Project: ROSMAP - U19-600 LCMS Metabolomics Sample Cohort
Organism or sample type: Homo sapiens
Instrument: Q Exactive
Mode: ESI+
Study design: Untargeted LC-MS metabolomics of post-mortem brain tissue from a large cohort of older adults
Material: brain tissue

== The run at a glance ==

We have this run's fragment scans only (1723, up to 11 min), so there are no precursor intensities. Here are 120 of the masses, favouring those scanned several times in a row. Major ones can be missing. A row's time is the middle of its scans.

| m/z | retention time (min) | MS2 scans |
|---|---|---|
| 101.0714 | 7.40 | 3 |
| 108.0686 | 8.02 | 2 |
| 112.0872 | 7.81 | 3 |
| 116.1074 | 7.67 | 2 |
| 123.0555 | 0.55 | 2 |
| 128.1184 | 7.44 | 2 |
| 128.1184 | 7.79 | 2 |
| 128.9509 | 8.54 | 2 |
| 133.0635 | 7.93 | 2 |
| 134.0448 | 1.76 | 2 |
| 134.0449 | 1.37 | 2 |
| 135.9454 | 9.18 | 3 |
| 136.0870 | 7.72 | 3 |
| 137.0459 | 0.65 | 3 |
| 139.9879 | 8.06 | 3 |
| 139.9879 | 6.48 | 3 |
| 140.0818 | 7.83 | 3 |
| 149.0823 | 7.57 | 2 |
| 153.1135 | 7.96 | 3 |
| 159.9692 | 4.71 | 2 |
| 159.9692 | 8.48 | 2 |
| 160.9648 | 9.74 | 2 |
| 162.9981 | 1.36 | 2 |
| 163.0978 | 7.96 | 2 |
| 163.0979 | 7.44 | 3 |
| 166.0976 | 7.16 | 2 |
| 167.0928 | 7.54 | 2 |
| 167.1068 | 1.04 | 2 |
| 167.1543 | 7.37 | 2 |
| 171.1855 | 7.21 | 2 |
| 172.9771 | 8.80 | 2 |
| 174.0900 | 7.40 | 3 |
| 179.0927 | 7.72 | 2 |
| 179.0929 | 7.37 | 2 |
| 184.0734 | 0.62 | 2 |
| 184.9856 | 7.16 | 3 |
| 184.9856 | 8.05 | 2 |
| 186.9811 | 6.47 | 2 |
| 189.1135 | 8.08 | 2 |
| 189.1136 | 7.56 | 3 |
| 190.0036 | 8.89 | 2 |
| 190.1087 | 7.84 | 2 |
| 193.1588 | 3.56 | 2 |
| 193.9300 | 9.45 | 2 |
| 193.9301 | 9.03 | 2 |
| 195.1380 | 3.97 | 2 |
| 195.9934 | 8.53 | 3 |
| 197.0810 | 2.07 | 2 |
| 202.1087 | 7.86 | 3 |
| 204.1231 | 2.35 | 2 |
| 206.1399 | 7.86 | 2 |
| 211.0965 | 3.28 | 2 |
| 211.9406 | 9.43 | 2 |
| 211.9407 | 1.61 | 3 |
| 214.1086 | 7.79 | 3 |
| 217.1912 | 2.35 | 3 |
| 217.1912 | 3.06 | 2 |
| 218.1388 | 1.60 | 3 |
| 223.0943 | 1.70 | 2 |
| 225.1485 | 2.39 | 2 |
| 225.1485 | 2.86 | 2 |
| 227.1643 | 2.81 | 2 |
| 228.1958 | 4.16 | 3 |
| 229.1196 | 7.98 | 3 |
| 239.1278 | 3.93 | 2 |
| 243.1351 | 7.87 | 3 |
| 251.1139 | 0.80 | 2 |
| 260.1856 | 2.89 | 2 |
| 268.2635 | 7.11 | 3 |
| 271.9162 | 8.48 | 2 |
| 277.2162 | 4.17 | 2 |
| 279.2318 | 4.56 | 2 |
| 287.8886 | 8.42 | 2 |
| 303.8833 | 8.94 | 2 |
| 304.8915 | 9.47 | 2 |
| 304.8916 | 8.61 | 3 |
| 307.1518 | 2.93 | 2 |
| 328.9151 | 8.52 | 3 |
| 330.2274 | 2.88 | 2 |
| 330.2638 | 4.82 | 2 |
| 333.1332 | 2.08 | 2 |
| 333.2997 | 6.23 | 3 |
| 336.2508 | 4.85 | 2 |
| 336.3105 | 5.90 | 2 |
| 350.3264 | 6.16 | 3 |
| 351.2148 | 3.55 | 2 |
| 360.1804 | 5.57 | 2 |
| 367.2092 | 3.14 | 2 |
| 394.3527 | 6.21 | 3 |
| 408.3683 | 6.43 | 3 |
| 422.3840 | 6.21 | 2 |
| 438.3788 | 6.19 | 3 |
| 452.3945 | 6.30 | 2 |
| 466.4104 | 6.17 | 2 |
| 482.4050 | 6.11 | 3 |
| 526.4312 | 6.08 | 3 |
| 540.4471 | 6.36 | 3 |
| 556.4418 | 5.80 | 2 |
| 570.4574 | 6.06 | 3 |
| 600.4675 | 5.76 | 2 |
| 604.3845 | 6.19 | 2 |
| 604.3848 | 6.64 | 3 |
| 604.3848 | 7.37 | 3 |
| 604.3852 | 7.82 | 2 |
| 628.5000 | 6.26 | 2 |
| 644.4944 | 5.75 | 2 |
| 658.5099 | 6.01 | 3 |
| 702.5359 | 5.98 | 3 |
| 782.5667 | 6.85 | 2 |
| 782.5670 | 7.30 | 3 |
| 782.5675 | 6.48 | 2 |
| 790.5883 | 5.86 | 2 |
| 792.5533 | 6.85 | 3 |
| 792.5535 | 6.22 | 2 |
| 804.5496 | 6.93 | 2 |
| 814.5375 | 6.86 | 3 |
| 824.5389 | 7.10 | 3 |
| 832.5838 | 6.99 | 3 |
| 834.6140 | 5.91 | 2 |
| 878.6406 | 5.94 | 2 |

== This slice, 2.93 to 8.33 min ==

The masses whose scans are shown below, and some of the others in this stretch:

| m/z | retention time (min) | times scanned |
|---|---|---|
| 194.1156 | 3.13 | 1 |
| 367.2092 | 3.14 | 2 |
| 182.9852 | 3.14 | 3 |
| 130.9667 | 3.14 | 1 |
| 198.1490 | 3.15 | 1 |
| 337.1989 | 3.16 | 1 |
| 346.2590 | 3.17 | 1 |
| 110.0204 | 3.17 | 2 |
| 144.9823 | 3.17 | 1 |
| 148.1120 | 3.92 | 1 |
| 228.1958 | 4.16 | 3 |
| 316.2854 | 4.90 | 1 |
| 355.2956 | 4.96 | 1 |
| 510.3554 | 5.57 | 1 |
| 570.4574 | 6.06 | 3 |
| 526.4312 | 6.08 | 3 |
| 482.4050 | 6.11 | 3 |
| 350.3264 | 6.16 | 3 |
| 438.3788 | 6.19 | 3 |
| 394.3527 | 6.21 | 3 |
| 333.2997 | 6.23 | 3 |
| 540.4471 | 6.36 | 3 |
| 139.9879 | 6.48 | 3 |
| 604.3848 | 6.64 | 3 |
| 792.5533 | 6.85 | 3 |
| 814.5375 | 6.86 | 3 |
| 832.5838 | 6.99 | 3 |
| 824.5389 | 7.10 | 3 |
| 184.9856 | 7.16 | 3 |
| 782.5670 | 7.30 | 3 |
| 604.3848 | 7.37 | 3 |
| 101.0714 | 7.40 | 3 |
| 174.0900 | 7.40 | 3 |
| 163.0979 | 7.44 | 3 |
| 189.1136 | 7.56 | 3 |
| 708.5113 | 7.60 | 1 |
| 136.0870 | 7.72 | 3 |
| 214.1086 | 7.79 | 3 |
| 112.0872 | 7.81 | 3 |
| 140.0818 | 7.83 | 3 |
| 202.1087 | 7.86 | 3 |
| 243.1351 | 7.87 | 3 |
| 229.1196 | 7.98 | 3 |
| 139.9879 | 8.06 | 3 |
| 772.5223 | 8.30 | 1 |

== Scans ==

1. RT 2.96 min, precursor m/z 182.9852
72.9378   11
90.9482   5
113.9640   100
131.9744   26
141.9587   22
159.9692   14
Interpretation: Likely inorganic or metal-containing ion. (p = 0.80)

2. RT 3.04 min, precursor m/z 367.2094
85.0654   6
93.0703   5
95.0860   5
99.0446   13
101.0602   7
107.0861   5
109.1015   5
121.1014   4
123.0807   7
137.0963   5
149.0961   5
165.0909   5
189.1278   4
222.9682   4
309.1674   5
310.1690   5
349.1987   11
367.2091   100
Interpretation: Precursor loses H2O to 349.1987. Tentative composition C18H32NaO6+. This scan alone may not settle the call. (p = 0.75)

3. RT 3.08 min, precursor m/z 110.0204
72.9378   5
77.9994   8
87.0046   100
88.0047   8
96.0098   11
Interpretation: Likely inorganic or metal-containing ion. This scan alone may not settle the call. (p = 0.89)

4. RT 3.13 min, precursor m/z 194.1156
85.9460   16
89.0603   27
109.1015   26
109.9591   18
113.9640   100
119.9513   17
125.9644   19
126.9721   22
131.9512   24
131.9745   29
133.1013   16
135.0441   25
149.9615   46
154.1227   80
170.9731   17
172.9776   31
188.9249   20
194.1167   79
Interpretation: Likely inorganic or metal-containing ion. (p = 0.80)

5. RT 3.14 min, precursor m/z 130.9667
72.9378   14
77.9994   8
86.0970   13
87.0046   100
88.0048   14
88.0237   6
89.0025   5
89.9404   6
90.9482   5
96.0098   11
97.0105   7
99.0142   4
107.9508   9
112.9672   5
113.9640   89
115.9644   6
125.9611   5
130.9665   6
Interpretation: Likely iron adduct ion: FeC2H5NO2+. This scan alone may not settle the call. (p = 0.95)

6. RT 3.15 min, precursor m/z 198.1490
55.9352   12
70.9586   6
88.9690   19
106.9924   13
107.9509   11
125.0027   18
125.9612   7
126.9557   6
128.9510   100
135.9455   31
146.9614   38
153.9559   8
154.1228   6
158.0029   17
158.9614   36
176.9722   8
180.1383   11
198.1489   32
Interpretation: Precursor loses H2O to 180.1383. Tentative composition C11H20NO2+. This scan alone may not settle the call. Some main peaks are unassigned, so the spectrum may be mixed.

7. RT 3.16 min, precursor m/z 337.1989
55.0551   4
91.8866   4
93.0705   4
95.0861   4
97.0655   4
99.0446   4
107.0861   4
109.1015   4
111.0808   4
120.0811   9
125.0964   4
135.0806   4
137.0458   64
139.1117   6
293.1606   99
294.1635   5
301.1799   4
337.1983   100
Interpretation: Composition C17H30NaO5+; not identified further. This ion alone may not settle the call.

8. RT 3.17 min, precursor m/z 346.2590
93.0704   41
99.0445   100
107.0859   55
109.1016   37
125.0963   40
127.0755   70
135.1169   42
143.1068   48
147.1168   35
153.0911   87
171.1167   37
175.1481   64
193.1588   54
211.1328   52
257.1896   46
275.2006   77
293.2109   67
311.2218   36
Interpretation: Precursor loses H2O + NH3 to 311.2218. Fragment formulas: 153.0911 C9H13O2+, 99.0445 C5H7O2+. C18H36NO5+; most likely C18H32O5 as [M+NH4]+. No structure assigned. (p = 0.90)

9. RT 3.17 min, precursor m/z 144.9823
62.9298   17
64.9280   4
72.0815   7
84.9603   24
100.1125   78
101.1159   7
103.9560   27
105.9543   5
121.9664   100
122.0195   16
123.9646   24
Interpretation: Likely inorganic or metal-containing ion. (p = 0.80)

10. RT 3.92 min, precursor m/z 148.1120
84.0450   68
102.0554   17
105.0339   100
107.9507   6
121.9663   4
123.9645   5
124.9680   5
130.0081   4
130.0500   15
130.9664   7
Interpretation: No confident match or formula.

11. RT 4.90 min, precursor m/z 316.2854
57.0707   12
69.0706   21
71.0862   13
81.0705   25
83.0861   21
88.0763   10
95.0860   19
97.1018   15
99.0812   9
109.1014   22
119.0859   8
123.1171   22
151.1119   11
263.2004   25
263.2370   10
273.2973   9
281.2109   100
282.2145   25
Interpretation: C18H38NO3+; most likely C18H34O3 as [M+NH4]+. No structure assigned. (p = 0.81)

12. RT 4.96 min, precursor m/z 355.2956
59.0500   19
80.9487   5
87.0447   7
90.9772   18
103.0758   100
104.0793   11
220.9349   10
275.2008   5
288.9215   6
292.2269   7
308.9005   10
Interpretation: Composition C20H39N2O3+; not identified further. This ion alone may not settle the call. (p = 0.91)

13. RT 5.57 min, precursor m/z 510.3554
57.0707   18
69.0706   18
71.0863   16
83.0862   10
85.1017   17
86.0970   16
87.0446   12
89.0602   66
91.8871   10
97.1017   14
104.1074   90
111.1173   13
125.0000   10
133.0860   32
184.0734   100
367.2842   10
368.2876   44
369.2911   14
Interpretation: lysophosphatidylcholine; LPC 17:0; C25H52NO7P; [M+H]+.

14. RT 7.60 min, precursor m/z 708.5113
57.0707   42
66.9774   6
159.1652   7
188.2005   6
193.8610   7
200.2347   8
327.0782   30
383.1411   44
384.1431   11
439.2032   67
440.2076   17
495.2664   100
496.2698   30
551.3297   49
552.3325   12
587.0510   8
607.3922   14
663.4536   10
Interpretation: Precursor loses C2H7N to 663.4536. Ranked ion formulas (unconfirmed): C44H71NO4P+, score 0.17.

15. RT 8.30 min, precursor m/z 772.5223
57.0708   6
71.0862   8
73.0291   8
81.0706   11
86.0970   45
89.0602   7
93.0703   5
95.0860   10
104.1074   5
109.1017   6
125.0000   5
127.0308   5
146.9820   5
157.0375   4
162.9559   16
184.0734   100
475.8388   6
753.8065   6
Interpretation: Small ions: 109.1017 C8H13+, 95.0860 C7H11+, 93.0703 C7H9+, 89.0602 C4H9O2+, 86.0970 C5H12N+.

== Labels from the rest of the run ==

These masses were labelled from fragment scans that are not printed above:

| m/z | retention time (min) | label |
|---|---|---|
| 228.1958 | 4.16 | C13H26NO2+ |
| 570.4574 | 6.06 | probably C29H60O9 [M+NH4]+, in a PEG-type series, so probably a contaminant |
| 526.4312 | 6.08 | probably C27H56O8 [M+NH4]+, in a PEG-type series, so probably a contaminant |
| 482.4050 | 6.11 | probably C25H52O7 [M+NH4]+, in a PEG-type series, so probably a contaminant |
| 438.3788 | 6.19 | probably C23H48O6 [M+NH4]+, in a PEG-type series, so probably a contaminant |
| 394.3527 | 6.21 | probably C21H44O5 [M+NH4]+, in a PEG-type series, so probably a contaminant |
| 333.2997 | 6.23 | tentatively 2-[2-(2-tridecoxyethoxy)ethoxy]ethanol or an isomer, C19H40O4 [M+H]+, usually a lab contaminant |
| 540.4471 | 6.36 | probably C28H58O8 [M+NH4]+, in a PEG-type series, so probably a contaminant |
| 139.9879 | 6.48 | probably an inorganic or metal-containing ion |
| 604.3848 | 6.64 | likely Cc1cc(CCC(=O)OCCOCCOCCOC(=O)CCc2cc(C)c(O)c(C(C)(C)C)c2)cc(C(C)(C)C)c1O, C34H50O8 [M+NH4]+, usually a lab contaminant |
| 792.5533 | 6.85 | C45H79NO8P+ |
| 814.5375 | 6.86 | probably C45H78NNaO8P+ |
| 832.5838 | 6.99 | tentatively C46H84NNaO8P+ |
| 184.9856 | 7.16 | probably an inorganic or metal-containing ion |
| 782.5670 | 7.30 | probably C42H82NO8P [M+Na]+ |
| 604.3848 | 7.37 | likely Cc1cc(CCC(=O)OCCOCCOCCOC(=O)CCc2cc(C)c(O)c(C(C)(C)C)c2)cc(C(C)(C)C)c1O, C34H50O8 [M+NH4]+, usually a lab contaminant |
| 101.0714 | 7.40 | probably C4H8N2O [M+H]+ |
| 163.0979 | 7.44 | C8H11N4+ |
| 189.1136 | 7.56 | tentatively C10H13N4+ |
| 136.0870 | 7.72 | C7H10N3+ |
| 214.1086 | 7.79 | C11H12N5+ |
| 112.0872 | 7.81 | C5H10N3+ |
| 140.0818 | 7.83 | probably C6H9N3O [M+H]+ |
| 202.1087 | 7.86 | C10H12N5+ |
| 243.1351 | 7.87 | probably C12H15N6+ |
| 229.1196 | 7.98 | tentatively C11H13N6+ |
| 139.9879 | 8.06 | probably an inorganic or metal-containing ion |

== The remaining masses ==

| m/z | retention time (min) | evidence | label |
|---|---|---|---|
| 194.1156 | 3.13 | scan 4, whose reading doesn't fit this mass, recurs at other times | not assigned (perhaps background, or a peak's tail) |
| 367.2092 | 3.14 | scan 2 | tentatively C18H32NaO6+ |
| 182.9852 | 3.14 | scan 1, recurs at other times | probably an inorganic or metal-containing ion (perhaps background, or a peak's tail) |
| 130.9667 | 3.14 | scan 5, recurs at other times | probably an iron adduct ion (perhaps background, or a peak's tail) |
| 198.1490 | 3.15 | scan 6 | tentatively C11H20NO2+ (the spectrum may be mixed) |
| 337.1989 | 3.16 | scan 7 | probably C17H30NaO5+ |
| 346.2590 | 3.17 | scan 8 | probably C18H32O5 [M+NH4]+ |
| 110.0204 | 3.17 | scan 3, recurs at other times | probably an inorganic or metal-containing ion (perhaps background, or a peak's tail) |
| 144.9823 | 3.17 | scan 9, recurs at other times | probably an inorganic or metal-containing ion (perhaps background, or a peak's tail) |
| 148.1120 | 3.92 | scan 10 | not assigned |
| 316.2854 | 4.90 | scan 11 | probably C18H34O3 [M+NH4]+ |
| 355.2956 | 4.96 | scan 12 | probably C20H39N2O3+ |
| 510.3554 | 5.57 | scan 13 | LPC 17:0, C25H52NO7P [M+H]+ |
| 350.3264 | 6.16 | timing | probably [M+NH4]+ of the molecule that gives 333.2997 (tentatively 2-[2-(2-tridecoxyethoxy)ethoxy]ethanol or an isomer), usually a lab contaminant |
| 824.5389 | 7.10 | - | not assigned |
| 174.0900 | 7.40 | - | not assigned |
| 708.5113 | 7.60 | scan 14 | not assigned |
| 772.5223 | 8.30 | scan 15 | not assigned |

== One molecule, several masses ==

- At 6.23 min, 2 masses probably come from one molecule, tentatively 2-[2-(2-tridecoxyethoxy)ethoxy]ethanol or an isomer (C19H40O4), usually a lab contaminant: 333.2997 [M+H]+ and 350.3264 [M+NH4]+.